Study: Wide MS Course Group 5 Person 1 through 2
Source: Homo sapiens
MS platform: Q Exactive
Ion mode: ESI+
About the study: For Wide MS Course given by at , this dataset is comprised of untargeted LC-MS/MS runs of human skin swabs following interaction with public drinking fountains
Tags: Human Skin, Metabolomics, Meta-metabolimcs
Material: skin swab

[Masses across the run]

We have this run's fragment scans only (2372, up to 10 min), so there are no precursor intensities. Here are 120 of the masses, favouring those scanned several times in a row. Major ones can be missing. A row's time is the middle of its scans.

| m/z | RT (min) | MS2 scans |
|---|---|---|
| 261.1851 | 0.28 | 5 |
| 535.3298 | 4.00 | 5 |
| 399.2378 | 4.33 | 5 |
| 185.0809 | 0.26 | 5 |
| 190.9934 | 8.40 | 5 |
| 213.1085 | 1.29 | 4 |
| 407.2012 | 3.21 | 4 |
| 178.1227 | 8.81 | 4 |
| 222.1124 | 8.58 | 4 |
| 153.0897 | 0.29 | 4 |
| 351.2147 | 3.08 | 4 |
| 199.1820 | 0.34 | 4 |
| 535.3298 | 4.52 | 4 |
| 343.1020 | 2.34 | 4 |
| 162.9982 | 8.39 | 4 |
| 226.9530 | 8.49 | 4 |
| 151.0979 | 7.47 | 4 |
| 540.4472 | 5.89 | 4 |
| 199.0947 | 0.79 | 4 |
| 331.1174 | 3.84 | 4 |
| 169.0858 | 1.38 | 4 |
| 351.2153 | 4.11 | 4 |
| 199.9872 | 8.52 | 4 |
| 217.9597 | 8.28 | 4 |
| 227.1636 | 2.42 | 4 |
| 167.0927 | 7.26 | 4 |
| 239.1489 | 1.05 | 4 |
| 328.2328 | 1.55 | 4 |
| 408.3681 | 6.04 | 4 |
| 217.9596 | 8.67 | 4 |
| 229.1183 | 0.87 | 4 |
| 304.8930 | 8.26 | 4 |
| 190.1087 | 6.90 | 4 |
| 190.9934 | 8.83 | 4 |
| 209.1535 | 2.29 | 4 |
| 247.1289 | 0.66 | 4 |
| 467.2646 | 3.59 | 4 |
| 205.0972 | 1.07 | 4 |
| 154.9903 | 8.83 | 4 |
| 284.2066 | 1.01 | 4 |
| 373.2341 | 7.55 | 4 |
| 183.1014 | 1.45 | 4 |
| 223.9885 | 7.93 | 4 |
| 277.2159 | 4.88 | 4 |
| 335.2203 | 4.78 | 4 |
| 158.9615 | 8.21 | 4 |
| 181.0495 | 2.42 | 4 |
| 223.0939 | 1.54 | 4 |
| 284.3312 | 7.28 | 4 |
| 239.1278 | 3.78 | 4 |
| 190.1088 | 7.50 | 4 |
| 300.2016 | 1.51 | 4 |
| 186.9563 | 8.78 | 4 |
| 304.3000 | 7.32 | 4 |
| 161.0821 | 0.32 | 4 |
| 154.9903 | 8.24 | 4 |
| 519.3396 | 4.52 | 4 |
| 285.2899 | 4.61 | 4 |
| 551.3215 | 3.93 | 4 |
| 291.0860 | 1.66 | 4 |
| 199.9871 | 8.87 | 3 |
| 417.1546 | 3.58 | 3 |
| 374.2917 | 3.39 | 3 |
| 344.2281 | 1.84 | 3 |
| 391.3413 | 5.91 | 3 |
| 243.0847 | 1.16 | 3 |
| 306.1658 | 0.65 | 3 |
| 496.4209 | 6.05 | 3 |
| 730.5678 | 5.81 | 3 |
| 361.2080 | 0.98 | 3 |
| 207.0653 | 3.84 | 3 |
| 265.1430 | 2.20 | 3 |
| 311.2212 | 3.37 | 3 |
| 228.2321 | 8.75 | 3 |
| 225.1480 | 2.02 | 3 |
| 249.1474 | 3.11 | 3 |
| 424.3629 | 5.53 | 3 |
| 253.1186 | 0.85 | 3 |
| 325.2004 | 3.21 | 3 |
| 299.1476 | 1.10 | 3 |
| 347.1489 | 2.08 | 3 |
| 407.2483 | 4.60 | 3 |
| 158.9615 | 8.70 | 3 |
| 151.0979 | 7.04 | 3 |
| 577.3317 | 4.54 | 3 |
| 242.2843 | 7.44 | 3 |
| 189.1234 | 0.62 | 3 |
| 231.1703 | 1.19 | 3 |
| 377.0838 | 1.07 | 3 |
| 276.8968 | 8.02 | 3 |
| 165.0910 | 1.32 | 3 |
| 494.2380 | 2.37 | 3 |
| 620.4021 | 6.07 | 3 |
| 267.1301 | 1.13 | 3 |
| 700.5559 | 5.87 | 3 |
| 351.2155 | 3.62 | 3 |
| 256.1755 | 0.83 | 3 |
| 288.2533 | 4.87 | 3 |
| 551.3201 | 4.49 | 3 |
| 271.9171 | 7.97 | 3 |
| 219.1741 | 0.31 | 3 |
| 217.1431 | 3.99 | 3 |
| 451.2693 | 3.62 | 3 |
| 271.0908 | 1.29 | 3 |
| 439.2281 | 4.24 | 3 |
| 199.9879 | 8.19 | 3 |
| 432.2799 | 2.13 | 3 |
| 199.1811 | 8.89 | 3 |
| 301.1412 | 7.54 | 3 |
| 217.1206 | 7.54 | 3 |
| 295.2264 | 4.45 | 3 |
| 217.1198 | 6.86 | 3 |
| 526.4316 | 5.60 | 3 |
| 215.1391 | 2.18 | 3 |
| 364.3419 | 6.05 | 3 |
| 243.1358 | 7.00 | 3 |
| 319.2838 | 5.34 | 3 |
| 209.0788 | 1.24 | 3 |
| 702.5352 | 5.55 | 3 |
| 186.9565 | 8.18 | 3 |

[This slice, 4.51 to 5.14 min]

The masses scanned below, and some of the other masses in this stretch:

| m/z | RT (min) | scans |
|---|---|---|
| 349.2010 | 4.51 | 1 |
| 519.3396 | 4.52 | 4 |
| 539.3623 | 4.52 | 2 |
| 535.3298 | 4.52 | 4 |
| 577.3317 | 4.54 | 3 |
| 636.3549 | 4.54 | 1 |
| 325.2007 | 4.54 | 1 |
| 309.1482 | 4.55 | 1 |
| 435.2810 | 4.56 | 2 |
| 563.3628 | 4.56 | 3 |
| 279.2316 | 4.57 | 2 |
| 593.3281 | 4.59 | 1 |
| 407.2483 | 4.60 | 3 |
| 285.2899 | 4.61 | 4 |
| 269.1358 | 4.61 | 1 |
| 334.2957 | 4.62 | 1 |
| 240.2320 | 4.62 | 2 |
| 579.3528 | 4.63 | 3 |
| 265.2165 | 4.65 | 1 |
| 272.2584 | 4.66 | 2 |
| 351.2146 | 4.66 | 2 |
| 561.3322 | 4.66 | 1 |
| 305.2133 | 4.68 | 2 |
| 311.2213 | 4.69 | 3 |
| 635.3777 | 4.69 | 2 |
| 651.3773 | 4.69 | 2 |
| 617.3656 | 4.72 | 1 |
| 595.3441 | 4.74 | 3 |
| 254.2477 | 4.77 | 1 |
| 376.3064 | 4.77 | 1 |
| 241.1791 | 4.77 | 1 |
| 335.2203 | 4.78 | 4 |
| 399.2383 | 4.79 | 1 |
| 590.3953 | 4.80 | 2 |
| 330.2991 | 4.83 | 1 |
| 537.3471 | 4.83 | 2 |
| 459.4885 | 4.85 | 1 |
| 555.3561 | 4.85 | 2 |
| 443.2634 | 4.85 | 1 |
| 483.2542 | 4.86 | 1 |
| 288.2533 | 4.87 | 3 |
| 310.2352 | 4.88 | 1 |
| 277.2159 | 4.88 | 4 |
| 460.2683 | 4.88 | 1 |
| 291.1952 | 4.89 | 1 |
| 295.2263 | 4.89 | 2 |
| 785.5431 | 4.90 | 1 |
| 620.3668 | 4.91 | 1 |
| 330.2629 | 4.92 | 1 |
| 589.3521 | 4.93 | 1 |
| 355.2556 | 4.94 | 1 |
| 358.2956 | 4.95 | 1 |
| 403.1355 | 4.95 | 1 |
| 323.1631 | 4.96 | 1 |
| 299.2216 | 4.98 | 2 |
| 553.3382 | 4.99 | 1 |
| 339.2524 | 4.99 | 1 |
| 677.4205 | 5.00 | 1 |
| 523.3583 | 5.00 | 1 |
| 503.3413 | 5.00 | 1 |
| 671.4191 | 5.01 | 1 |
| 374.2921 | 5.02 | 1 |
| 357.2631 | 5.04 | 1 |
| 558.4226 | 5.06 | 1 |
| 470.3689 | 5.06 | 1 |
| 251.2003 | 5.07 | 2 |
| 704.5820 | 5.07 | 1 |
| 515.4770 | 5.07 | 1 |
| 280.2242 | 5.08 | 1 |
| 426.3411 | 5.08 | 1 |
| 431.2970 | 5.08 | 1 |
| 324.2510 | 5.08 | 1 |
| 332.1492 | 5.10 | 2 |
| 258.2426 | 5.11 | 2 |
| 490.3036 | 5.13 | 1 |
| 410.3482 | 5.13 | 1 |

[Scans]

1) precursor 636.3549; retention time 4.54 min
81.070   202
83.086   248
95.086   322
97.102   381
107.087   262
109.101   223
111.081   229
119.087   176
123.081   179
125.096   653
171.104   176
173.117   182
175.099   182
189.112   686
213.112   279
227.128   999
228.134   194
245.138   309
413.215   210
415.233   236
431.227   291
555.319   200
Likely formula C30H50O13 ([M+NH4]+, ion C30H54NO13+).
Annotated peaks:
- 81.070 = C6H9+
- 83.086 = C6H11+
- 95.086 = C7H11+
- 97.102 = C7H13+
- 109.101 = C8H13+
- 111.081 = C7H11O+
- 123.081 = C8H11O+
- 125.096 = C8H13O+
- 171.104 = C12H13N+•
- 173.117 = C9H17O3+
- 175.099 = C11H13NO+•
- 189.112 = C9H17O4+
- 213.112 = C11H17O4+
- 227.128 = C12H19O4+
- 245.138 = C12H21O5+
- 415.233 = C21H35O8+
- 431.227 = C21H35O9+
- 555.319 = C29H47O10+

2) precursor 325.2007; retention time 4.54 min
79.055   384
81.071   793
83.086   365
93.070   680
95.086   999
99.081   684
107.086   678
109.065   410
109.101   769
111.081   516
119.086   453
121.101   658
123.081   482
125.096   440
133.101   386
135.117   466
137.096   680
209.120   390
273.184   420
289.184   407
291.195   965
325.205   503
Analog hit: FA 18:3;O2 | [M+H-H2O]+ | delta +31.9898 | +O2. Ion formula C18H29O5+. Treat the relationship as a lead only.
Annotated peaks:
- 79.055 = C6H7+
- 81.071 = C6H9+
- 83.086 = C6H11+
- 93.070 = C7H9+
- 95.086 = C7H11+
- 107.086 = C8H11+
- 109.065 = C7H9O+
- 109.101 = C8H13+
- 111.081 = C7H11O+
- 119.086 = C9H11+
- 121.101 = C9H13+
- 123.081 = C8H11O+
- 125.096 = C8H13O+
- 133.101 = C10H13+ loss of C8H16O5
- 135.117 = C10H15+ loss of C8H14O5
- 137.096 = C9H13O+ loss of C9H16O4
- 325.205 = C18H29O5+ (precursor)

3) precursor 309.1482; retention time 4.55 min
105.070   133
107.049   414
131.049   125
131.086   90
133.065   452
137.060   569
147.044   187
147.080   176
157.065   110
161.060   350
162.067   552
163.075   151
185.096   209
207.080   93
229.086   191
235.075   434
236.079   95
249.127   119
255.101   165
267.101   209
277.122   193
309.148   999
Composition C20H21O3+; not identified further.
Annotated peaks:
- 105.070 = C8H9+
- 107.049 = C7H7O+
- 131.049 = C9H7O+ loss of C11H14O2
- 131.086 = C10H11+ loss of C10H10O3
- 133.065 = C9H9O+ loss of C11H12O2
- 137.060 = C8H9O2+ loss of C12H12O
- 147.044 = C9H7O2+ loss of C11H14O
- 147.080 = C10H11O+ loss of C10H10O2
- 157.065 = C11H9O+ loss of C9H12O2
- 161.060 = C10H9O2+ loss of C10H12O
- 162.067 = C10H10O2+•
- 163.075 = C10H11O2+ loss of C10H10O
- 185.096 = C13H13O+ loss of C7H8O2
- 207.080 = C15H11O+ loss of C5H10O2
- 229.086 = C14H13O3+ loss of C6H8
- 235.075 = C16H11O2+ loss of C4H10O
- 249.127 = C18H17O+ loss of C2H4O2
- 255.101 = C16H15O3+ loss of C4H6
- 267.101 = C17H15O3+ loss of C3H6
- 277.122 = C19H17O2+ loss of CH4O
- 309.148 = C20H21O3+ (precursor)

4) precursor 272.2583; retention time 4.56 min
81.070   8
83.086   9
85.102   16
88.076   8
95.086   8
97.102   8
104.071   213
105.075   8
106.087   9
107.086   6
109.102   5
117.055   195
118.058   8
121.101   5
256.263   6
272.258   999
Composition C16H34NO2+; not identified further.
Annotated peaks:
- 83.086 = C6H11+ loss of C10H23NO2
- 85.102 = C6H13+ loss of C10H21NO2
- 272.258 = C16H34NO2+ (precursor)

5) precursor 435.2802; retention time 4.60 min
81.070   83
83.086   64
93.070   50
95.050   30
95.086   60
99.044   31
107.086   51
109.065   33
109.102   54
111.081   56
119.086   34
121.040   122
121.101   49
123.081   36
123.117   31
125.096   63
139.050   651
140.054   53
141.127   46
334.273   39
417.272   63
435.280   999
Small ions: 139.050 C6H7N2O2+, 125.096 C8H13O+, 123.081 C8H11O+, 121.101 C9H13+, 119.086 C9H11+, 111.081 C7H11O+, 109.102 C8H13+, 109.065 C7H9O+, 107.086 C8H11+, 95.086 C7H11+, 93.070 C7H9+, 83.086 C6H11+, 81.070 C6H9+.

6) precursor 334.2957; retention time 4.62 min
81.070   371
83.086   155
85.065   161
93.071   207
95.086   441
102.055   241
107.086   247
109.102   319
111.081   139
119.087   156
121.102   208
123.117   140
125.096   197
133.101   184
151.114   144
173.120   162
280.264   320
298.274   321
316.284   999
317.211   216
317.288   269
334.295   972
Ion formula probably C18H40NO4+.
Annotated peaks:
- 81.070 = C6H9+
- 83.086 = C6H11+
- 85.065 = C5H9O+
- 95.086 = C7H11+
- 102.055 = C4H8NO2+
- 107.086 = C8H11+
- 109.102 = C8H13+
- 111.081 = C7H11O+
- 121.102 = C9H13+
- 123.117 = C9H15+
- 125.096 = C8H13O+
- 133.101 = C10H13+
- 280.264 = C18H34NO+ loss of 3 H2O
- 298.274 = C18H36NO2+ loss of 2 H2O
- 316.284 = C18H38NO3+ loss of H2O
- 334.295 = C18H40NO4+ (precursor)

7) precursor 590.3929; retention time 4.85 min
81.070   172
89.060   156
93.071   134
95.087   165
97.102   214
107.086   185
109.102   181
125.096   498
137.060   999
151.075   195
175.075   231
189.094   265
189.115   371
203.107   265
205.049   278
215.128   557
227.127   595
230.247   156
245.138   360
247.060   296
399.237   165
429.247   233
Small ions: 125.096 C8H13O+, 109.102 C8H13+, 107.086 C8H11+, 97.102 C7H13+, 89.060 C4H9O2+, 81.070 C6H9+. Possible markers: 89.060 (polyethylene glycol unit).

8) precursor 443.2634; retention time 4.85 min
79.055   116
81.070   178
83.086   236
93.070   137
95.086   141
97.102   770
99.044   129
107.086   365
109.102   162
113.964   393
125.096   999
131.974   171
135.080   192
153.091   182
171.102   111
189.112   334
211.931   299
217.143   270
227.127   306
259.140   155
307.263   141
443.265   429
Ion formula probably C23H39O8+.
Annotated peaks:
- 79.055 = C6H7+
- 81.070 = C6H9+
- 83.086 = C6H11+
- 93.070 = C7H9+
- 95.086 = C7H11+
- 97.102 = C7H13+
- 99.044 = C5H7O2+
- 107.086 = C8H11+
- 109.102 = C8H13+
- 125.096 = C8H13O+
- 135.080 = C9H11O+
- 153.091 = C9H13O2+
- 171.102 = C9H15O3+
- 189.112 = C9H17O4+
- 217.143 = C11H21O4+
- 227.127 = C12H19O4+
- 307.263 = C20H35O2+ loss of C3H4O6
- 443.265 = C23H39O8+ (precursor)

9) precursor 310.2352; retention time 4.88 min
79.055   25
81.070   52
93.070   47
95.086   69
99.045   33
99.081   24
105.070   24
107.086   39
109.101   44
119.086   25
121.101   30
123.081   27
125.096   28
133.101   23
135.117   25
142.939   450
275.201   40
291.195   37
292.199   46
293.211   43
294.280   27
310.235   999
Ion formula probably C16H33NNaO3+. This ion alone may not settle the call.

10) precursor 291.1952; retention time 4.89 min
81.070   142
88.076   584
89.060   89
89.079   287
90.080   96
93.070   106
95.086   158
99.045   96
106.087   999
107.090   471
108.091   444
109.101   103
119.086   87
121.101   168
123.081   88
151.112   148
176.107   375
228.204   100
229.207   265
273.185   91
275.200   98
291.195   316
Composition C18H27O3+; not identified further. This scan alone may not settle the call. Some main peaks are unassigned, so the spectrum may be mixed.

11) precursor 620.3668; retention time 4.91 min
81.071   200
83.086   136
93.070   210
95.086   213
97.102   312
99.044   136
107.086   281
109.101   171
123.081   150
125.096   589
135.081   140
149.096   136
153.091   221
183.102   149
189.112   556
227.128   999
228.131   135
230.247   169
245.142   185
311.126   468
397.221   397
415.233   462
Ion formula probably C30H54NO12+.
Annotated peaks:
- 81.071 = C6H9+
- 83.086 = C6H11+
- 93.070 = C7H9+
- 95.086 = C7H11+
- 97.102 = C7H13+
- 99.044 = C5H7O2+
- 107.086 = C8H11+
- 109.101 = C8H13+
- 123.081 = C8H11O+
- 125.096 = C8H13O+
- 135.081 = C9H11O+
- 149.096 = C10H13O+
- 153.091 = C9H13O2+
- 183.102 = C10H15O3+
- 189.112 = C9H17O4+
- 227.128 = C12H19O4+
- 230.247 = C14H32NO+
- 245.142 = C15H19NO2+•
- 397.221 = C21H33O7+
- 415.233 = C21H35O8+

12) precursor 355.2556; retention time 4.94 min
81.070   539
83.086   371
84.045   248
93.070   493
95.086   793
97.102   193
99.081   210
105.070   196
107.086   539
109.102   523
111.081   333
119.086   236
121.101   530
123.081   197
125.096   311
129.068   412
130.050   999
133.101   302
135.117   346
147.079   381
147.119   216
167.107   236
Small ions: 135.117 C10H15+, 133.101 C10H13+, 130.050 C5H8NO3+, 125.096 C8H13O+, 123.081 C8H11O+, 121.101 C9H13+, 119.086 C9H11+, 111.081 C7H11O+, 109.102 C8H13+, 107.086 C8H11+, 105.070 C8H9+, 99.081 C6H11O+, 97.102 C7H13+, 95.086 C7H11+, 93.070 C7H9+, 84.045 C4H6NO+, 83.086 C6H11+, 81.070 C6H9+. Possible markers: 84.045 (glutamate or glutamine fragment).

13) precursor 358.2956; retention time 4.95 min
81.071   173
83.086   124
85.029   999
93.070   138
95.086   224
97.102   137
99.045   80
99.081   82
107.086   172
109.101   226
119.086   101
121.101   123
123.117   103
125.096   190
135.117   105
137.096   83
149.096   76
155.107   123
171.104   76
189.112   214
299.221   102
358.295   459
Composition C20H40NO4+; not identified further. Likely class: Fatty Acyls.
Annotated peaks:
- 81.071 = C6H9+
- 83.086 = C6H11+
- 85.029 = C4H5O2+
- 93.070 = C7H9+
- 95.086 = C7H11+
- 97.102 = C7H13+
- 99.045 = C5H7O2+
- 99.081 = C6H11O+
- 107.086 = C8H11+
- 109.101 = C8H13+
- 119.086 = C9H11+
- 121.101 = C9H13+
- 123.117 = C9H15+
- 125.096 = C8H13O+
- 135.117 = C10H15+
- 137.096 = C9H13O+
- 149.096 = C10H13O+
- 155.107 = C9H15O2+
- 189.112 = C9H17O4+ loss of C11H23N
- 299.221 = C17H31O4+ loss of C3H9N
- 358.295 = C20H40NO4+ (precursor)

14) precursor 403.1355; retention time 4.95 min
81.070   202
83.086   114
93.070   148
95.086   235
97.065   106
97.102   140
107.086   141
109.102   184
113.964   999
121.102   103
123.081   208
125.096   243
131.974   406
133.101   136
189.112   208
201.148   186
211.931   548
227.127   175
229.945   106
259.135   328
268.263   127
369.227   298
Small ions: 133.101 C10H13+, 125.096 C8H13O+, 123.081 C8H11O+, 121.102 C9H13+, 109.102 C8H13+, 107.086 C8H11+, 97.102 C7H13+, 97.065 C6H9O+, 95.086 C7H11+, 93.070 C7H9+, 83.086 C6H11+, 81.070 C6H9+.

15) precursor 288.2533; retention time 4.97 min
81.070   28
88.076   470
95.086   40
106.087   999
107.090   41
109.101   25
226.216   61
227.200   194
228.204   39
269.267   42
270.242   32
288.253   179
Putatively Lauryl diethanolamide (C16H33NO3, [M+H]+): CCCCCCCCCCCC(=O)N(CCO)CCO Branching and double-bond position are not determined by this spectrum. Class: Lipids and lipid-like molecules / Fatty Acyls.
Annotated peaks:
- 81.070 = C6H9+
- 88.076 = C4H10NO+
- 95.086 = C7H11+
- 106.087 = C4H12NO2+ loss of C12H22O
- 109.101 = C8H13+
- 227.200 = C14H27O2+ loss of C2H7NO
- 270.242 = C16H32NO2+ loss of H2O
- 288.253 = C16H34NO3+ (precursor)

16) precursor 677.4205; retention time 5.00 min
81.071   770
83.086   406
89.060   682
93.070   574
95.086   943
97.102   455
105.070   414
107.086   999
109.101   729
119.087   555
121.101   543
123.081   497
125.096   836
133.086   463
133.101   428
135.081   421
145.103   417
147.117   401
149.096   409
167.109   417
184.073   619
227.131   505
Small ions: 147.117 C11H15+, 135.081 C9H11O+, 133.101 C10H13+, 133.086 C6H13O3+, 125.096 C8H13O+, 123.081 C8H11O+, 121.101 C9H13+, 109.101 C8H13+, 107.086 C8H11+, 105.070 C8H9+, 97.102 C7H13+, 95.086 C7H11+, 93.070 C7H9+, 89.060 C4H9O2+, 83.086 C6H11+, 81.071 C6H9+. Possible markers: 133.086 (polyethylene glycol unit), 89.060 (polyethylene glycol unit).

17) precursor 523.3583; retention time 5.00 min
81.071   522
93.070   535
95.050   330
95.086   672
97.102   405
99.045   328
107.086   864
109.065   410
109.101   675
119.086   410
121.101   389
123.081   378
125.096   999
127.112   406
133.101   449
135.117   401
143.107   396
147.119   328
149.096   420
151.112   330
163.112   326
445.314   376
Formula candidates: C25H51N2O9+, score 0.28. Losses from the precursor: C6H6 to 445.314. Small ions: 151.112 C10H15O+, 135.117 C10H15+, 133.101 C10H13+, 127.112 C8H15O+, 125.096 C8H13O+, 123.081 C8H11O+, 121.101 C9H13+, 119.086 C9H11+, 109.101 C8H13+, 109.065 C7H9O+, 107.086 C8H11+, 99.045 C5H7O2+, 97.102 C7H13+, 95.086 C7H11+, 95.050 C6H7O+, 93.070 C7H9+, 81.071 C6H9+.

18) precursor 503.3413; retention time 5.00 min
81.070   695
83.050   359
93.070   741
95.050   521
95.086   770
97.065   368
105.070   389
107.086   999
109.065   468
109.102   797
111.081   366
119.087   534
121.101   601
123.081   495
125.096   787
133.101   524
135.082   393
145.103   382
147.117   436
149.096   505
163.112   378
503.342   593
Small ions: 147.117 C11H15+, 133.101 C10H13+, 125.096 C8H13O+, 123.081 C8H11O+, 121.101 C9H13+, 111.081 C7H11O+, 109.102 C8H13+, 109.065 C7H9O+, 107.086 C8H11+, 105.070 C8H9+, 97.065 C6H9O+, 95.086 C7H11+, 95.050 C6H7O+, 93.070 C7H9+, 83.050 C5H7O+, 81.070 C6H9+.

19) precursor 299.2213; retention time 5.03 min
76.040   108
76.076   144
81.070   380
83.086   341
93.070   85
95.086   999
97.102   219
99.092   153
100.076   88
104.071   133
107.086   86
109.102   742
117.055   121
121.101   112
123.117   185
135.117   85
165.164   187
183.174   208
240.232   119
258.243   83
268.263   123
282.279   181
Composition C17H31O4+; not identified further.
Annotated peaks:
- 81.070 = C6H9+
- 83.086 = C6H11+
- 93.070 = C7H9+
- 95.086 = C7H11+
- 97.102 = C7H13+
- 107.086 = C8H11+ loss of C9H20O4
- 109.102 = C8H13+ loss of C9H18O4
- 117.055 = C5H9O3+ loss of C12H22O
- 121.101 = C9H13+ loss of C8H18O4
- 123.117 = C9H15+ loss of C8H16O4
- 135.117 = C10H15+ loss of C7H16O4
- 165.164 = C12H21+ loss of C5H10O4
- 183.174 = C12H23O+ loss of C5H8O3

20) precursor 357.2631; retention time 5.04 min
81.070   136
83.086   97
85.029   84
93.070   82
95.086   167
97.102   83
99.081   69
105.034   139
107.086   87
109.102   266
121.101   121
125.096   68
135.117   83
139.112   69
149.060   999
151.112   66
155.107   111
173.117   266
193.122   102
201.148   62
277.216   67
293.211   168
Composition C20H37O5+; not identified further. This ion alone may not settle the call.
Annotated peaks:
- 81.070 = C6H9+
- 83.086 = C6H11+
- 85.029 = C4H5O2+
- 93.070 = C7H9+
- 95.086 = C7H11+
- 97.102 = C7H13+
- 99.081 = C6H11O+
- 105.034 = C7H5O+
- 107.086 = C8H11+
- 109.102 = C8H13+
- 121.101 = C9H13+
- 125.096 = C8H13O+
- 135.117 = C10H15+
- 139.112 = C9H15O+
- 149.060 = C9H9O2+
- 151.112 = C10H15O+
- 155.107 = C9H15O2+
- 173.117 = C9H17O3+ loss of C11H20O2
- 193.122 = C12H17O2+
- 201.148 = C11H21O3+ loss of C9H16O2
- 277.216 = C18H29O2+
- 293.211 = C18H29O3+

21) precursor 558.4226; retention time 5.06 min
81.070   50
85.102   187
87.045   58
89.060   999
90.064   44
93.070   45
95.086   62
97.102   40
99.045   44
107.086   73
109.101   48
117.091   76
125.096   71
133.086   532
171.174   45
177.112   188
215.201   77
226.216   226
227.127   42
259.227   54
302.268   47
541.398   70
Composition C27H60NO10+; not identified further. Likely class: Organooxygen compounds.
Annotated peaks:
- 81.070 = C6H9+
- 85.102 = C6H13+
- 87.045 = C4H7O2+
- 89.060 = C4H9O2+
- 93.070 = C7H9+
- 95.086 = C7H11+
- 97.102 = C7H13+
- 99.045 = C5H7O2+
- 107.086 = C8H11+
- 109.101 = C8H13+
- 117.091 = C6H13O2+
- 125.096 = C8H13O+
- 133.086 = C6H13O3+
- 171.174 = C11H23O+
- 177.112 = C8H17O4+
- 215.201 = C13H27O2+
- 226.216 = C14H28NO+
- 227.127 = C12H19O4+
- 259.227 = C15H31O3+
- 302.268 = C17H36NO3+
- 541.398 = C27H57O10+ loss of NH3

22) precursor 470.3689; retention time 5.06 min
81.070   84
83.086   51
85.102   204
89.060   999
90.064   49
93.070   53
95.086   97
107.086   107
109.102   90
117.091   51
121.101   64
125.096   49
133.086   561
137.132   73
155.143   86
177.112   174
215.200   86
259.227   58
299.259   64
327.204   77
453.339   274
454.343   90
Tentatively CCCCCCCCCOCCOCCOCCOCCOCCOCCOCCO (C23H48O8, [M+NH4]+). Likely class: Organooxygen compounds.
Annotated peaks:
- 81.070 = C6H9+
- 83.086 = C6H11+
- 85.102 = C6H13+
- 89.060 = C4H9O2+
- 93.070 = C7H9+
- 95.086 = C7H11+
- 107.086 = C8H11+
- 109.102 = C8H13+
- 117.091 = C6H13O2+
- 121.101 = C9H13+
- 125.096 = C8H13O+
- 133.086 = C6H13O3+
- 137.132 = C10H17+
- 155.143 = C10H19O+
- 177.112 = C8H17O4+
- 215.200 = C13H27O2+
Chance of each structure for C23H48O8 [M+NH4]+:
- CCCCCCCCCOCCOCCOCCOCCOCCOCCOCCO (0.58)
- not listed (0.42)

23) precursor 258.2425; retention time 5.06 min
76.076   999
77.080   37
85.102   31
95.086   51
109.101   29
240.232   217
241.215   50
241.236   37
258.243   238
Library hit: Lauric isopropanolamide; C15H31NO2; [M+H]+; CCCCCCCCCCCC(=O)NCC(C)O. Branching and double-bond position are not determined by this spectrum. Compound class: Fatty Acyls.
Annotated peaks:
- 76.076 = C3H10NO+ loss of C12H22O
- 85.102 = C6H13+ loss of C9H19NO2
- 95.086 = C7H11+
- 109.101 = C8H13+
- 240.232 = C15H30NO+ loss of H2O
- 241.215 = C15H29O2+ loss of NH3
- 258.243 = C15H32NO2+ (precursor)

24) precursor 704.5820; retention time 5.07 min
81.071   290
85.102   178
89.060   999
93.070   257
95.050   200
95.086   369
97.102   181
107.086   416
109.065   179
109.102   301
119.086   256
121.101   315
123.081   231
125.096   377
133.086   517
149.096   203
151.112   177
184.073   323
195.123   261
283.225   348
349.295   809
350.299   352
Small ions: 133.086 C6H13O3+, 125.096 C8H13O+, 123.081 C8H11O+, 121.101 C9H13+, 119.086 C9H11+, 109.102 C8H13+, 109.065 C7H9O+, 107.086 C8H11+, 97.102 C7H13+, 95.086 C7H11+, 95.050 C6H7O+, 93.070 C7H9+, 89.060 C4H9O2+, 85.102 C6H13+, 81.071 C6H9+. Possible markers: 133.086 (polyethylene glycol unit), 89.060 (polyethylene glycol unit).

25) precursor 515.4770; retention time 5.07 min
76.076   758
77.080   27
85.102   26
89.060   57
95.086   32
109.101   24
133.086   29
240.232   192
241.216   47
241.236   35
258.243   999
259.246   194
Appears at about the same time as scan 23, and the two masses fit one molecule, C15H31NO2, as [M+H]+ there and [2M+H]+ here. So this ion is probably C30H63N2O4+.
Annotated peaks:
- 76.076 = C3H10NO+
- 240.232 = C15H30NO+
- 241.216 = C15H29O2+
- 258.243 = C15H32NO2+

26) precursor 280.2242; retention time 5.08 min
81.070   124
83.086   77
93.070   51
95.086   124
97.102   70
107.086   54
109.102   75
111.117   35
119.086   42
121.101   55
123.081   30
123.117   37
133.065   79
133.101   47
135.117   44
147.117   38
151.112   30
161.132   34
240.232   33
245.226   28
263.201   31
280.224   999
Comes out with scan 23, and the two masses fit one molecule, C15H31NO2, as [M+H]+ there and [M+Na]+ here. A weak lead: FA 12:0 amide of isopropanolamine, C15H31NO2, [M+Na]+. This ion alone may not settle the call.
Annotated peaks:
- 81.070 = C6H9+
- 83.086 = C6H11+ loss of C9H20NNaO2
- 93.070 = C7H9+
- 95.086 = C7H11+
- 97.102 = C7H13+ loss of C8H18NNaO2
- 107.086 = C8H11+
- 109.102 = C8H13+
- 111.117 = C8H15+ loss of C7H16NNaO2
- 119.086 = C9H11+
- 121.101 = C9H13+
- 123.081 = C8H11O+
- 123.117 = C9H15+
- 133.101 = C10H13+
- 135.117 = C10H15+
- 147.117 = C11H15+
- 151.112 = C10H15O+
- 161.132 = C12H17+
- 240.232 = C15H30NO+ loss of HNaO
- 280.224 = C15H31NNaO2+ (precursor)

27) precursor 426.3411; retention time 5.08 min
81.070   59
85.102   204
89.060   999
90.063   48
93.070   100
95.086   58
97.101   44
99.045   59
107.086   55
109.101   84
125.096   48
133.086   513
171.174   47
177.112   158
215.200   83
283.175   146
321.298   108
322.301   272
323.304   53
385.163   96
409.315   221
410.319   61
Likely formula C21H44O7 ([M+NH4]+, ion C21H48NO7+). Likely class: Organooxygen compounds.
Annotated peaks:
- 81.070 = C6H9+
- 85.102 = C6H13+
- 89.060 = C4H9O2+
- 93.070 = C7H9+
- 95.086 = C7H11+
- 97.101 = C7H13+
- 99.045 = C5H7O2+
- 107.086 = C8H11+
- 109.101 = C8H13+
- 125.096 = C8H13O+
- 133.086 = C6H13O3+
- 171.174 = C11H23O+
- 177.112 = C8H17O4+
- 215.200 = C13H27O2+
- 283.175 = C12H27O7+ loss of C9H21N
- 409.315 = C21H45O7+ loss of NH3
Chance of each structure for C21H44O7 [M+NH4]+:
- CCCCCCCCCOCCOCCOCCOCCOCCOCCO (0.49)
- not listed (0.51)

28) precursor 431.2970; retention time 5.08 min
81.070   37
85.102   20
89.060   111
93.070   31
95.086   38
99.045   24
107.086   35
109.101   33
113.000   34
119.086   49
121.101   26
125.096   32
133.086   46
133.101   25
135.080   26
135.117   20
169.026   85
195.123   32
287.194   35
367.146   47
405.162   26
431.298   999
Appears at about the same time as scan 27, and together they fit one molecule, C21H44O7, as [M+NH4]+ there and [M+Na]+ here. The ion is then C21H44NaO7+.
Annotated peaks:
- 81.070 = C6H9+
- 85.102 = C6H13+
- 89.060 = C4H9O2+
- 93.070 = C7H9+
- 95.086 = C7H11+
- 99.045 = C5H7O2+
- 107.086 = C8H11+
- 109.101 = C8H13+
- 119.086 = C9H11+
- 121.101 = C9H13+
- 125.096 = C8H13O+
- 133.086 = C6H13O3+
- 133.101 = C10H13+
- 135.080 = C9H11O+
- 135.117 = C10H15+
- 195.123 = C8H19O5+
- 431.298 = C21H44NaO7+ (precursor)

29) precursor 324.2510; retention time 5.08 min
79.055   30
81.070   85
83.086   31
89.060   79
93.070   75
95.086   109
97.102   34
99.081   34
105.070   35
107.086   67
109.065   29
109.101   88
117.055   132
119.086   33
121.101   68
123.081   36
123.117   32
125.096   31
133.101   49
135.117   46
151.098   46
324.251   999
Small ions: 123.117 C9H15+, 123.081 C8H11O+, 121.101 C9H13+, 119.086 C9H11+, 117.055 C5H9O3+, 109.101 C8H13+, 109.065 C7H9O+, 107.086 C8H11+, 105.070 C8H9+, 99.081 C6H11O+, 97.102 C7H13+, 95.086 C7H11+, 93.070 C7H9+, 89.060 C4H9O2+, 83.086 C6H11+, 81.070 C6H9+, 79.055 C6H7+. Possible markers: 89.060 (polyethylene glycol unit).

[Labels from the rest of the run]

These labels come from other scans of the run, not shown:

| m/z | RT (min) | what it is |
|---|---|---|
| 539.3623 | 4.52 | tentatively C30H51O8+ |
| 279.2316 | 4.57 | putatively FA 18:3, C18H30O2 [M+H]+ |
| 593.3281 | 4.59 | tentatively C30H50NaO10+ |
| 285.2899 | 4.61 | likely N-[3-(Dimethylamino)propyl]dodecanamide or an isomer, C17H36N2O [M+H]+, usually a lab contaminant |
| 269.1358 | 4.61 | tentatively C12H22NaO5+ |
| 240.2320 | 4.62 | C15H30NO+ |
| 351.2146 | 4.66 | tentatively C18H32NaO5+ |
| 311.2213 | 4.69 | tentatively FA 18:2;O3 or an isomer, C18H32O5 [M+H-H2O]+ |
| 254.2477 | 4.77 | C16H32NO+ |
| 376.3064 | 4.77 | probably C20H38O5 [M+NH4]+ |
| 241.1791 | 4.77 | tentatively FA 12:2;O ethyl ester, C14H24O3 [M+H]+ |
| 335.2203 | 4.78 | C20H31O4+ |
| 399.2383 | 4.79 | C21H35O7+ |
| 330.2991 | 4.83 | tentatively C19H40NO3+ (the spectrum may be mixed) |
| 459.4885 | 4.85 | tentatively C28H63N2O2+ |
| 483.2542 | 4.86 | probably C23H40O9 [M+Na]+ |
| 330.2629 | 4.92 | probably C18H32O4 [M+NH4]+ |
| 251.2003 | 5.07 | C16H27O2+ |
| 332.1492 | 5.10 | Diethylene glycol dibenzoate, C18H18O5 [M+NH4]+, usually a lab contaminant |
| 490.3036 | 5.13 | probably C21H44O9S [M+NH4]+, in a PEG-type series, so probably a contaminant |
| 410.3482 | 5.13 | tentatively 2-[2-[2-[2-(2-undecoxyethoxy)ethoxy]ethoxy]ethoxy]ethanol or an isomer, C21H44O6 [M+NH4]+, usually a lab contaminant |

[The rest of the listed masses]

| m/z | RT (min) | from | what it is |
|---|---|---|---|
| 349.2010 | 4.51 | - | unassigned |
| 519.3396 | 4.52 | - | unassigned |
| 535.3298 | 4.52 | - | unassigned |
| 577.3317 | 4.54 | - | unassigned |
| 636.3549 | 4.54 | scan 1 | probably C30H50O13 [M+NH4]+ |
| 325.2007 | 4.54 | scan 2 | C18H29O5+ |
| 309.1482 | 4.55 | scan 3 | C20H21O3+ |
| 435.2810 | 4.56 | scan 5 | unassigned |
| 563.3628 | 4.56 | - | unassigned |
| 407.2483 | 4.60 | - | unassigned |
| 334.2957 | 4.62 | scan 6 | tentatively C18H40NO4+ |
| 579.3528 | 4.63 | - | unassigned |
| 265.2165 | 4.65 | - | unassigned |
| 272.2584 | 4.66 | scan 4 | C16H34NO2+ |
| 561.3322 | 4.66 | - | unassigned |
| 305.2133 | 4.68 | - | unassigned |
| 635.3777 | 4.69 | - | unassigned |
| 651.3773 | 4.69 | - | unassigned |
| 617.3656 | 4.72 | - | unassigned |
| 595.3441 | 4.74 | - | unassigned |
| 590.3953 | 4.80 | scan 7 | unassigned |
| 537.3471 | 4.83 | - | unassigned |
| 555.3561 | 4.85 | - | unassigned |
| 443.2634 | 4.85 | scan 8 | tentatively C23H39O8+ |
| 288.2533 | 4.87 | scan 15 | putatively Lauryl diethanolamide or an isomer, C16H33NO3 [M+H]+, usually a lab contaminant |
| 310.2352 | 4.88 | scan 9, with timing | probably [M+Na]+ of the molecule that gives 288.2533 (putatively Lauryl diethanolamide or an isomer), usually a lab contaminant |
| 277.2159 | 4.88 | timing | probably [M+H-2H2O]+ of the molecule that gives 330.2629 (C18H32O4) |
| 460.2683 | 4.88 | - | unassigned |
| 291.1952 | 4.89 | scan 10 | probably C18H27O3+ (the spectrum may be mixed) |
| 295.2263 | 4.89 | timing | probably [M+H-H2O]+ of the molecule that gives 330.2629 (C18H32O4) |
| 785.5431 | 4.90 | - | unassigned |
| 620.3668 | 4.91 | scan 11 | tentatively C30H54NO12+ |
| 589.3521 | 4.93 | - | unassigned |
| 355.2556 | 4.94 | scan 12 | unassigned |
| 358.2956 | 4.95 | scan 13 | C20H40NO4+ |
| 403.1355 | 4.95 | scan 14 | unassigned |
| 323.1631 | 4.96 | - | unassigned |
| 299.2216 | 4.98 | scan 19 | C17H31O4+ |
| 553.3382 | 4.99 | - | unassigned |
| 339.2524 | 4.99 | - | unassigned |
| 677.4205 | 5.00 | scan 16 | unassigned |
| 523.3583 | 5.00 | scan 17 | unassigned |
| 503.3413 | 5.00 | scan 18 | unassigned |
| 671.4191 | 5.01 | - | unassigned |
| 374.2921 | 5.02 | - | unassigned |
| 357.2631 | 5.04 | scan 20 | probably C20H37O5+ |
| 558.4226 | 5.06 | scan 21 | C27H60NO10+ |
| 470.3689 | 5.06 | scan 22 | tentatively CCCCCCCCCOCCOCCOCCOCCOCCOCCOCCO, C23H48O8 [M+NH4]+, usually a lab contaminant |
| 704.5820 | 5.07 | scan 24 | unassigned |
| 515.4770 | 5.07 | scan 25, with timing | probably [2M+H]+ of the molecule that gives 258.2426 (putatively Lauric isopropanolamide or an isomer) |
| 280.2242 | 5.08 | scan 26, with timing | probably [M+Na]+ of the molecule that gives 258.2426 (putatively Lauric isopropanolamide or an isomer) |
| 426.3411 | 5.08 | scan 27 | probably C21H44O7 [M+NH4]+ |
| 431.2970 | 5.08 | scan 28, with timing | probably [M+Na]+ of the molecule that gives 426.3411 (C21H44O7) |
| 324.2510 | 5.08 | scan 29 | unassigned |
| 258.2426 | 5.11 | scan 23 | putatively Lauric isopropanolamide or an isomer, C15H31NO2 [M+H]+ |

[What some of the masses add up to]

- At 4.87 min, 2 masses probably come from one molecule, putatively Lauryl diethanolamide or an isomer (C16H33NO3), usually a lab contaminant: 288.2533 [M+H]+ and 310.2352 [M+Na]+.
- At 4.92 min, 3 masses probably come from one molecule, C18H32O4: 330.2629 [M+NH4]+, 295.2263 [M+H-H2O]+ and 277.2159 [M+H-2H2O]+.
- At 5.08 min, 2 masses probably come from one molecule, C21H44O7: 426.3411 [M+NH4]+ and 431.2970 [M+Na]+.
- At 5.11 min, 3 masses probably come from one molecule, putatively Lauric isopropanolamide or an isomer (C15H31NO2): 258.2426 [M+H]+, 280.2242 [M+Na]+ and 515.4770 [2M+H]+.